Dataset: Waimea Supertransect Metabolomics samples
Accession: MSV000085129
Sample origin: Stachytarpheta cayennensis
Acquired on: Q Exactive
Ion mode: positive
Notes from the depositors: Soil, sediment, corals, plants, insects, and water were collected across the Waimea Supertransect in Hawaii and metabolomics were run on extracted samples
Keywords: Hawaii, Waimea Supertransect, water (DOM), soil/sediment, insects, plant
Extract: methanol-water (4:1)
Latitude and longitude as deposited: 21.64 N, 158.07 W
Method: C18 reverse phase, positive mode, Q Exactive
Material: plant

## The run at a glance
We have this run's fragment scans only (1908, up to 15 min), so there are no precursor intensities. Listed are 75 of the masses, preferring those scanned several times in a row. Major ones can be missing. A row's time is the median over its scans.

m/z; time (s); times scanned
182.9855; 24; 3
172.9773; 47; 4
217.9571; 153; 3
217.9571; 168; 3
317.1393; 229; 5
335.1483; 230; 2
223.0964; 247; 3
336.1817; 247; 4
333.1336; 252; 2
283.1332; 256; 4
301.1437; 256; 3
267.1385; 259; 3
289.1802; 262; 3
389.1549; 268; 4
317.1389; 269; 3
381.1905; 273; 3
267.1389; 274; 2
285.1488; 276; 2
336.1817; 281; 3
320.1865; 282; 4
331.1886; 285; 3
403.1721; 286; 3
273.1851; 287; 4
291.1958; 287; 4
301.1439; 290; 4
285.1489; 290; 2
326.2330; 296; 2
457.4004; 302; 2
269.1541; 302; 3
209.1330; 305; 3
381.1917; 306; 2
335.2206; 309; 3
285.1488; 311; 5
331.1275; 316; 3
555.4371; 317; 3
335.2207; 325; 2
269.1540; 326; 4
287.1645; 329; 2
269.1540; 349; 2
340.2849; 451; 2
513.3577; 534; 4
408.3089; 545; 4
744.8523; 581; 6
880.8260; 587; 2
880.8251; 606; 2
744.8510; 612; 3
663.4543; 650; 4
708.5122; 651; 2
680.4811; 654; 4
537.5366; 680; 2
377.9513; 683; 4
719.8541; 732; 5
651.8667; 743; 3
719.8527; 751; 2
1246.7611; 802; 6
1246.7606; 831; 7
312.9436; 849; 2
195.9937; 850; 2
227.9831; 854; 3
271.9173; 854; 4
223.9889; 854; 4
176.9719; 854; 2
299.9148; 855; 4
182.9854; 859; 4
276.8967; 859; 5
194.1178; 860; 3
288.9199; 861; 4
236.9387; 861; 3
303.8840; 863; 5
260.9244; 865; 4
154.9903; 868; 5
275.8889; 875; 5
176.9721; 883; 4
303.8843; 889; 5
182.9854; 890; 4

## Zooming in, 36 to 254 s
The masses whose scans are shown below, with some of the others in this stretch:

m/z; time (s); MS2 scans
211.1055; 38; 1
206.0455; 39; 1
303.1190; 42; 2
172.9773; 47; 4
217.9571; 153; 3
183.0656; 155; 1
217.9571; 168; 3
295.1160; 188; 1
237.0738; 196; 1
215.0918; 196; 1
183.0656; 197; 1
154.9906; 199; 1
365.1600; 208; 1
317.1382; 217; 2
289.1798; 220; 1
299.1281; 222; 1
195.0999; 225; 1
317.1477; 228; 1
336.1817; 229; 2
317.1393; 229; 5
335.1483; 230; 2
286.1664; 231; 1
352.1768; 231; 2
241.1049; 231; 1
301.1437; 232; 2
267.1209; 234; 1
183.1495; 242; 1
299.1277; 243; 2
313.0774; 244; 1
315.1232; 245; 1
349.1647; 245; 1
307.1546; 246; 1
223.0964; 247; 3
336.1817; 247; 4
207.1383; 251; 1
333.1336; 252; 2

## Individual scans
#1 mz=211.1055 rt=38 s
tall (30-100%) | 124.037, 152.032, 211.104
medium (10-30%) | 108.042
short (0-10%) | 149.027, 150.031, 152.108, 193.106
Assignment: C8H16N2NaO3+; most likely C8H16N2O3 as [M+Na]+. No structure assigned. Confidence 0.97.
Possible structures for C8H16N2O3 [M+Na]+ (probability):
- 25% DIBOA tetrahexose, C[N+](C)(C)C(CCC(N)=O)C(=O)[O-]
- 75% not listed
Fragment ions:
- 108.042: C4H7NNaO+ (C4H9NO2 lost)
- 124.037: C4H7NNaO2+ (C4H9NO lost)
- 152.032: C5H7NNaO3+ (C3H9N lost)
- 211.104: C8H16N2NaO3+ (precursor)

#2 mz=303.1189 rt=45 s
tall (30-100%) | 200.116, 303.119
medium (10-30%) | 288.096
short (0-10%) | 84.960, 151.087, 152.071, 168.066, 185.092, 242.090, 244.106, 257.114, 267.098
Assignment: C12H19N2O7+; most likely C12H18N2O7 as [M+H]+. No structure assigned. Confidence 0.99.
Possible structures for C12H18N2O7 [M+H]+ (probability):
- 35% Mycosporine-2-glycine, COC1=C(NCC(=O)O)CC(O)(CO)CC1=NCC(=O)O
- 5% CNC1=C(OC)C(=NC(C(=O)O)C(=O)O)CC(O)(CO)C1 (in silico)
- 3% CCN=C1CC(O)(C(=O)O)C(O)C(NCC(=O)O)=C1OC (in silico)
- 57% not listed
Fragment ions:
- 151.087: C8H11N2O+ (C4H8O6 lost)
- 185.092: C8H13N2O3+ (C4H6O4 lost)
- 244.106: C10H16N2O5+•
- 257.114: C11H17N2O5+ (CH2O2 lost)
- 267.098: C12H15N2O5+ (2 H2O lost)
- 288.096: C11H16N2O7+•
- 303.119: C12H19N2O7+ (precursor)

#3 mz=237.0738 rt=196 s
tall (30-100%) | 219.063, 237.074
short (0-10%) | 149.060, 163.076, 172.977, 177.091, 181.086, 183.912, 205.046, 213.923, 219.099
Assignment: C10H14NaO5+; most likely C10H14O5 as [M+Na]+. No structure assigned. Confidence 0.96.
Fragment ions:
- 163.076: C10H11O2+
- 219.063: C10H12NaO4+ (H2O lost)
- 237.074: C10H14NaO5+ (precursor)

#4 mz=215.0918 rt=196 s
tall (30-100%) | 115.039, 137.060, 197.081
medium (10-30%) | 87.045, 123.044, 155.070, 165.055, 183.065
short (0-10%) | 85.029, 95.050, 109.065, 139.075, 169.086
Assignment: Appears at about the same time as scan 3, and the two masses fit one molecule, C10H14O5, as [M+Na]+ there and [M+H]+ here. That would make the ion C10H15O5+.
Fragment ions:
- 87.045: C4H7O2+ (C6H8O3 lost)
- 95.050: C6H7O+ (C4H8O4 lost)
- 109.065: C7H9O+ (C3H6O4 lost)
- 115.039: C5H7O3+ (C5H8O2 lost)
- 123.044: C7H7O2+ (C3H8O3 lost)
- 137.060: C8H9O2+ (C2H6O3 lost)
- 139.075: C8H11O2+ (C2H4O3 lost)
- 155.070: C8H11O3+ (C2H4O2 lost)
- 165.055: C9H9O3+
- 169.086: C9H13O3+ (CH2O2 lost)
- 183.065: C9H11O4+ (CH4O lost)
- 197.081: C10H13O4+ (H2O lost)

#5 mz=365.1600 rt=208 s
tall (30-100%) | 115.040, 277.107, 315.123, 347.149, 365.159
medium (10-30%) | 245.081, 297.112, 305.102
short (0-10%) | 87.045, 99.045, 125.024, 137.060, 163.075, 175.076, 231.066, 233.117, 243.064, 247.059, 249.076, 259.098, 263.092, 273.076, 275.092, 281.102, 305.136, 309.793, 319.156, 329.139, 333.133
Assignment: C19H25O7+; most likely C19H24O7 as [M+H]+. No structure assigned. Confidence 0.92.
Fragment ions:
- 87.045: C4H7O2+
- 115.040: C5H7O3+
- 125.024: C6H5O3+
- 163.075: C10H11O2+
- 175.076: C11H11O2+ (C8H14O5 lost)
- 231.066: C13H11O4+ (C6H14O3 lost)
- 245.081: C14H13O4+ (C5H12O3 lost)
- 249.076: C13H13O5+ (C6H12O2 lost)
- 263.092: C14H15O5+ (C5H10O2 lost)
- 275.092: C15H15O5+ (C4H10O2 lost)
- 277.107: C15H17O5+ (C4H8O2 lost)
- 281.102: C14H17O6+ (C5H8O lost)
- 297.112: C18H17O4+
- 315.123: C18H19O5+
- 329.139: C19H21O5+ (2 H2O lost)
- 333.133: C18H21O6+ (CH4O lost)
- 347.149: C19H23O6+ (H2O lost)
- 365.159: C19H25O7+ (precursor)

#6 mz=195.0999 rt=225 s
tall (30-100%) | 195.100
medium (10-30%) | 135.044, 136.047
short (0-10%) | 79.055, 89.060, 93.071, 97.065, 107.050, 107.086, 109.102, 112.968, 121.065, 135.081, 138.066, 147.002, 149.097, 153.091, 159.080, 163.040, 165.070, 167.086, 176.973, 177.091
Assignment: Losses from the precursor: 2 H2O to 159.080. By mass alone: 138.066 C6H8N3O+, 109.102 C8H13+, 89.060 C4H9O2+. Commonly read as 89.060 (polyethylene glycol unit), though other structures fit. No confident formula. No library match.

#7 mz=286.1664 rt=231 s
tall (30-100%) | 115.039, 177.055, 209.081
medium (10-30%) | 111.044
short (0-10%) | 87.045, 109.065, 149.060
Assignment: By mass alone: 115.039 C5H7O3+, 111.044 C6H7O2+, 87.045 C4H7O2+. No confident formula. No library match.

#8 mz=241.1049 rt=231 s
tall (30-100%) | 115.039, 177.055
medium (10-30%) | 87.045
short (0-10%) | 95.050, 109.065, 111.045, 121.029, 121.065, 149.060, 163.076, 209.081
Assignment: By mass alone: 115.039 C5H7O3+, 87.045 C4H7O2+. No confident formula. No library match.

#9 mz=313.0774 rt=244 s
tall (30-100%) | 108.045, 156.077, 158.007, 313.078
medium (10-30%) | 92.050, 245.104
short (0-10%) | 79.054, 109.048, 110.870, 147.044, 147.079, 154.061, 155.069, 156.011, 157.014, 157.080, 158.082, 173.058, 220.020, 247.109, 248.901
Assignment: By mass alone: 156.077 C6H10N3O2+, 108.045 C6H6NO+, 92.050 C6H6N+. No confident formula. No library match.

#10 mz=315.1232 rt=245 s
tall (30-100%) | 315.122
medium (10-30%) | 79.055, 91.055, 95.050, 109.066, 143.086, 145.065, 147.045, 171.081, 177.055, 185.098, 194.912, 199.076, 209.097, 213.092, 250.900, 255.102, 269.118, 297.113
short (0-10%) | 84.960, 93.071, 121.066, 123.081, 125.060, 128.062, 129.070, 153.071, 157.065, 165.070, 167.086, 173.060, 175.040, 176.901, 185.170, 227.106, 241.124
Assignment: Composition C18H19O5+; not identified further. Confidence 0.99.
Fragment ions:
- 79.055: C6H7+
- 91.055: C7H7+
- 93.071: C7H9+
- 95.050: C6H7O+
- 109.066: C7H9O+
- 121.066: C8H9O+ (C10H10O4 lost)
- 123.081: C8H11O+ (C10H8O4 lost)
- 125.060: C7H9O2+ (C11H10O3 lost)
- 128.062: C10H8+•
- 129.070: C10H9+ (C8H10O5 lost)
- 143.086: C11H11+ (C7H8O5 lost)
- 145.065: C10H9O+ (C8H10O4 lost)
- 147.045: C9H7O2+ (C9H12O3 lost)
- 153.071: C12H9+ (C6H10O5 lost)
- 157.065: C11H9O+ (C7H10O4 lost)
- 165.070: C13H9+ (C5H10O5 lost)
- 167.086: C13H11+ (C5H8O5 lost)
- 171.081: C12H11O+ (C6H8O4 lost)
- 173.060: C11H9O2+ (C7H10O3 lost)
- 175.040: C10H7O3+ (C8H12O2 lost)
- 177.055: C10H9O3+ (C8H10O2 lost)
- 185.098: C13H13O+ (C5H6O4 lost)
- 199.076: C13H11O2+ (C5H8O3 lost)
- 209.097: C15H13O+ (C3H6O4 lost)
- 213.092: C14H13O2+ (C4H6O3 lost)
- 241.124: C16H17O2+ (C2H2O3 lost)
- 255.102: C16H15O3+ (C2H4O2 lost)
- 269.118: C17H17O3+ (CH2O2 lost)
- 297.113: C18H17O4+ (H2O lost)
- 315.122: C18H19O5+ (precursor)

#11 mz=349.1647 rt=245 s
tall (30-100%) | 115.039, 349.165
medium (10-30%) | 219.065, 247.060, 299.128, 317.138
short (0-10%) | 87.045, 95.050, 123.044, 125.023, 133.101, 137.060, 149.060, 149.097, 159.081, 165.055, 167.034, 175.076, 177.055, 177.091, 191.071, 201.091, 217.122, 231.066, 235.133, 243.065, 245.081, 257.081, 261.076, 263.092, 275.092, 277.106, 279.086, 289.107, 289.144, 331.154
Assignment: Composition C19H25O6+; not identified further. Confidence 0.99.
Fragment ions:
- 87.045: C4H7O2+
- 95.050: C6H7O+
- 115.039: C5H7O3+
- 123.044: C7H7O2+
- 125.023: C6H5O3+
- 133.101: C10H13+
- 149.060: C9H9O2+
- 159.081: C11H11O+ (C8H14O5 lost)
- 165.055: C9H9O3+ (C10H16O3 lost)
- 177.055: C10H9O3+ (C9H16O3 lost)
- 191.071: C11H11O3+ (C8H14O3 lost)
- 201.091: C13H13O2+ (C6H12O4 lost)
- 217.122: C14H17O2+ (C5H8O4 lost)
- 219.065: C12H11O4+ (C7H14O2 lost)
- 231.066: C13H11O4+ (C6H14O2 lost)
- 235.133: C14H19O3+ (C5H6O3 lost)
- 245.081: C14H13O4+ (C5H12O2 lost)
- 247.060: C13H11O5+ (C6H14O lost)
- 263.092: C14H15O5+ (C5H10O lost)
- 279.086: C14H15O6+ (C5H10 lost)
- 289.107: C16H17O5+ (C3H8O lost)
- 289.144: C17H21O4+ (C2H4O2 lost)
- 299.128: C18H19O4+
- 317.138: C18H21O5+ (CH4O lost)
- 331.154: C19H23O5+ (H2O lost)
- 349.165: C19H25O6+ (precursor)

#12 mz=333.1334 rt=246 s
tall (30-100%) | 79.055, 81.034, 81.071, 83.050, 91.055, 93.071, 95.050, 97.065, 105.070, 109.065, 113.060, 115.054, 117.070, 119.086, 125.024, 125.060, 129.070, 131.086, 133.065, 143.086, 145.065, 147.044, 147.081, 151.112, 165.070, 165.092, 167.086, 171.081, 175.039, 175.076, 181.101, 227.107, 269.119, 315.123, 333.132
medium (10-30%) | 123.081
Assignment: Composition C18H21O6+; not identified further. Confidence 1.00.
Fragment ions:
- 79.055: C6H7+
- 81.034: C5H5O+
- 81.071: C6H9+
- 83.050: C5H7O+
- 91.055: C7H7+
- 93.071: C7H9+
- 95.050: C6H7O+
- 97.065: C6H9O+
- 105.070: C8H9+
- 109.065: C7H9O+
- 113.060: C6H9O2+
- 115.054: C9H7+
- 117.070: C9H9+
- 119.086: C9H11+
- 123.081: C8H11O+
- 125.024: C6H5O3+
- 125.060: C7H9O2+
- 129.070: C10H9+
- 131.086: C10H11+
- 133.065: C9H9O+
- 143.086: C11H11+ (C7H10O6 lost)
- 145.065: C10H9O+ (C8H12O5 lost)
- 147.044: C9H7O2+ (C9H14O4 lost)
- 147.081: C10H11O+ (C8H10O5 lost)
- 151.112: C10H15O+ (C8H6O5 lost)
- 165.070: C13H9+ (C5H12O6 lost)
- 165.092: C10H13O2+ (C8H8O4 lost)
- 167.086: C13H11+ (C5H10O6 lost)
- 171.081: C12H11O+ (C6H10O5 lost)
- 175.039: C10H7O3+ (C8H14O3 lost)
- 175.076: C11H11O2+ (C7H10O4 lost)
- 181.101: C14H13+ (C4H8O6 lost)
- 227.107: C15H15O2+ (C3H6O4 lost)
- 269.119: C17H17O3+ (CH2O2 + H2O lost)
- 315.123: C18H19O5+ (H2O lost)
- 333.132: C18H21O6+ (precursor)

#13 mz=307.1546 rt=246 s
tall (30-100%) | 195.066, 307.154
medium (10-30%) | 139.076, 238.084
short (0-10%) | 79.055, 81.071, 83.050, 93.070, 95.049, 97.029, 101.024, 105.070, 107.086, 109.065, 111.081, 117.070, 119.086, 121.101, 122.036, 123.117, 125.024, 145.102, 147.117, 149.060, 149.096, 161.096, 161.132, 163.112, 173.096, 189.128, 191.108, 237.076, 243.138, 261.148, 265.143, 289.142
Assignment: C17H23O5+; most likely C17H22O5 as [M+H]+. No structure assigned. Confidence 0.82.
Fragment ions:
- 79.055: C6H7+
- 81.071: C6H9+
- 83.050: C5H7O+
- 93.070: C7H9+
- 95.049: C6H7O+
- 97.029: C5H5O2+
- 101.024: C4H5O3+
- 105.070: C8H9+
- 107.086: C8H11+
- 109.065: C7H9O+ (C10H14O4 lost)
- 111.081: C7H11O+ (C10H12O4 lost)
- 117.070: C9H9+ (C8H14O5 lost)
- 119.086: C9H11+ (C8H12O5 lost)
- 121.101: C9H13+ (C8H10O5 lost)
- 122.036: C7H6O2+•
- 123.117: C9H15+ (C8H8O5 lost)
- 125.024: C6H5O3+ (C11H18O2 lost)
- 139.076: C8H11O2+ (C9H12O3 lost)
- 145.102: C11H13+ (C6H10O5 lost)
- 147.117: C11H15+ (C6H8O5 lost)
- 149.060: C9H9O2+ (C8H14O3 lost)
- 149.096: C10H13O+ (C7H10O4 lost)
- 161.096: C11H13O+ (C6H10O4 lost)
- 161.132: C12H17+ (C5H6O5 lost)
- 163.112: C11H15O+ (C6H8O4 lost)
- 173.096: C12H13O+ (C5H10O4 lost)
- 189.128: C13H17O+ (C4H6O4 lost)
- 191.108: C12H15O2+ (C5H8O3 lost)
- 195.066: C10H11O4+ (C7H12O lost)
- 237.076: C12H13O5+ (C5H10 lost)
- 238.084: C12H14O5+•
- 243.138: C16H19O2+ (CH2O2 + H2O lost)
- 265.143: C15H21O4+ (C2H2O lost)
- 307.154: C17H23O5+ (precursor)

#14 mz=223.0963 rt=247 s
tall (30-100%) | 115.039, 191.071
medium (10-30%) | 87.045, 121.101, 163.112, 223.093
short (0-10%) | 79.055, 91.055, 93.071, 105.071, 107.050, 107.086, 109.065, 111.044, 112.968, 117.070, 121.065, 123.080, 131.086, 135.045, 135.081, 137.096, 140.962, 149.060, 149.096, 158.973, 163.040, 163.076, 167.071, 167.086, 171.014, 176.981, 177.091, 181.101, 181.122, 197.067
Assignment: C12H15O4+; most likely C12H14O4 as [M+H]+. No structure assigned. Confidence 0.94.
Fragment ions:
- 79.055: C6H7+ (C6H8O4 lost)
- 87.045: C4H7O2+ (C8H8O2 lost)
- 107.050: C7H7O+ (C5H8O3 lost)
- 107.086: C8H11+ (C4H4O4 lost)
- 109.065: C7H9O+ (C5H6O3 lost)
- 115.039: C5H7O3+ (C7H8O lost)
- 117.070: C9H9+ (C3H6O4 lost)
- 121.065: C8H9O+ (C4H6O3 lost)
- 121.101: C9H13+ (C3H2O4 lost)
- 123.080: C8H11O+ (C4H4O3 lost)
- 131.086: C10H11+ (C2H4O4 lost)
- 135.045: C8H7O2+ (C4H8O2 lost)
- 135.081: C9H11O+ (C3H4O3 lost)
- 137.096: C9H13O+ (C3H2O3 lost)
- 149.060: C9H9O2+ (C3H6O2 lost)
- 149.096: C10H13O+ (C2H2O3 lost)
- 163.076: C10H11O2+ (C2H4O2 lost)
- 177.091: C11H13O2+ (CH2O2 lost)
- 191.071: C11H11O3+ (CH4O lost)

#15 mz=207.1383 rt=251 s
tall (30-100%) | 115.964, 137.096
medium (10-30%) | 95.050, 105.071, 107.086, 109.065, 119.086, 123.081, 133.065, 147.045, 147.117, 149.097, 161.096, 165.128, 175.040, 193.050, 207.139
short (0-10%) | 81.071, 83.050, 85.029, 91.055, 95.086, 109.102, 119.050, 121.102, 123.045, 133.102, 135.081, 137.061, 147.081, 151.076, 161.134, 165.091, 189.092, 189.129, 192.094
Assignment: Composition C13H19O2+; not identified further. Confidence 0.99.
Fragment ions:
- 81.071: C6H9+ (C7H10O2 lost)
- 83.050: C5H7O+ (C8H12O lost)
- 85.029: C4H5O2+ (C9H14 lost)
- 91.055: C7H7+ (C6H12O2 lost)
- 95.050: C6H7O+ (C7H12O lost)
- 95.086: C7H11+ (C6H8O2 lost)
- 105.071: C8H9+ (C5H10O2 lost)
- 107.086: C8H11+ (C5H8O2 lost)
- 109.065: C7H9O+ (C6H10O lost)
- 109.102: C8H13+ (C5H6O2 lost)
- 119.050: C8H7O+ (C5H12O lost)
- 119.086: C9H11+ (C4H8O2 lost)
- 121.102: C9H13+ (C4H6O2 lost)
- 123.045: C7H7O2+ (C6H12 lost)
- 123.081: C8H11O+ (C5H8O lost)
- 133.065: C9H9O+ (C4H10O lost)
- 133.102: C10H13+ (C3H6O2 lost)
- 135.081: C9H11O+ (C4H8O lost)
- 137.061: C8H9O2+ (C5H10 lost)
- 137.096: C9H13O+ (C4H6O lost)
- 147.081: C10H11O+ (C3H8O lost)
- 147.117: C11H15+ (C2H4O2 lost)
- 149.097: C10H13O+ (C3H6O lost)
- 151.076: C9H11O2+ (C4H8 lost)
- 161.096: C11H13O+ (C2H6O lost)
- 161.134: C12H17+ (CH2O2 lost)
- 165.091: C10H13O2+ (C3H6 lost)
- 165.128: C11H17O+ (C2H2O lost)
- 189.129: C13H17O+ (H2O lost)
- 207.139: C13H19O2+ (precursor)

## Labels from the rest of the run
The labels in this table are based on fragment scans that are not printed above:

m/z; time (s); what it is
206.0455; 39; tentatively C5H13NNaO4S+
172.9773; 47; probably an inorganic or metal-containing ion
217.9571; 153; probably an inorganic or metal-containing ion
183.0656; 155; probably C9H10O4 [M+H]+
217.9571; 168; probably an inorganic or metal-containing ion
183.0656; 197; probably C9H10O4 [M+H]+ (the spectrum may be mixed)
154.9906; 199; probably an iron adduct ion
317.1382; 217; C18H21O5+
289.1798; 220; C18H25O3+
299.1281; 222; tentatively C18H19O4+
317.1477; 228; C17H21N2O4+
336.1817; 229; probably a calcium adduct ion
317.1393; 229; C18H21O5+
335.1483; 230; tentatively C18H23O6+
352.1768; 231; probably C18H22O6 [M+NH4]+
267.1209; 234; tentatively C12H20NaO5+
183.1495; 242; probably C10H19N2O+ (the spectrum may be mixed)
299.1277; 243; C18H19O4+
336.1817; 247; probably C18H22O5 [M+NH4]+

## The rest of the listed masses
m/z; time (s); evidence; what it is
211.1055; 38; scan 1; probably C8H16N2O3 [M+Na]+
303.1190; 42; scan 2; probably C12H18N2O7 [M+H]+
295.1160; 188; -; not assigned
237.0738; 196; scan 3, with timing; probably [M+Na]+ of the molecule that gives 215.0918 (C10H14O5)
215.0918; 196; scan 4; probably C10H14O5 [M+H]+
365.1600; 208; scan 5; probably C19H24O7 [M+H]+
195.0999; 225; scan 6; not assigned
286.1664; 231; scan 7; not assigned
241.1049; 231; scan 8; not assigned
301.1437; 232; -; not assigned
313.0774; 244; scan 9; not assigned
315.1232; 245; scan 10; C18H19O5+
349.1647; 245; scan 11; C19H25O6+
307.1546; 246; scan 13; probably C17H22O5 [M+H]+
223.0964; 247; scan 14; probably C12H14O4 [M+H]+
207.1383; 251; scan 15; C13H19O2+
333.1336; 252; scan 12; C18H21O6+

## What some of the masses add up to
- At 196 s, 2 masses probably come from one molecule, C10H14O5: 215.0918 [M+H]+ and 237.0738 [M+Na]+.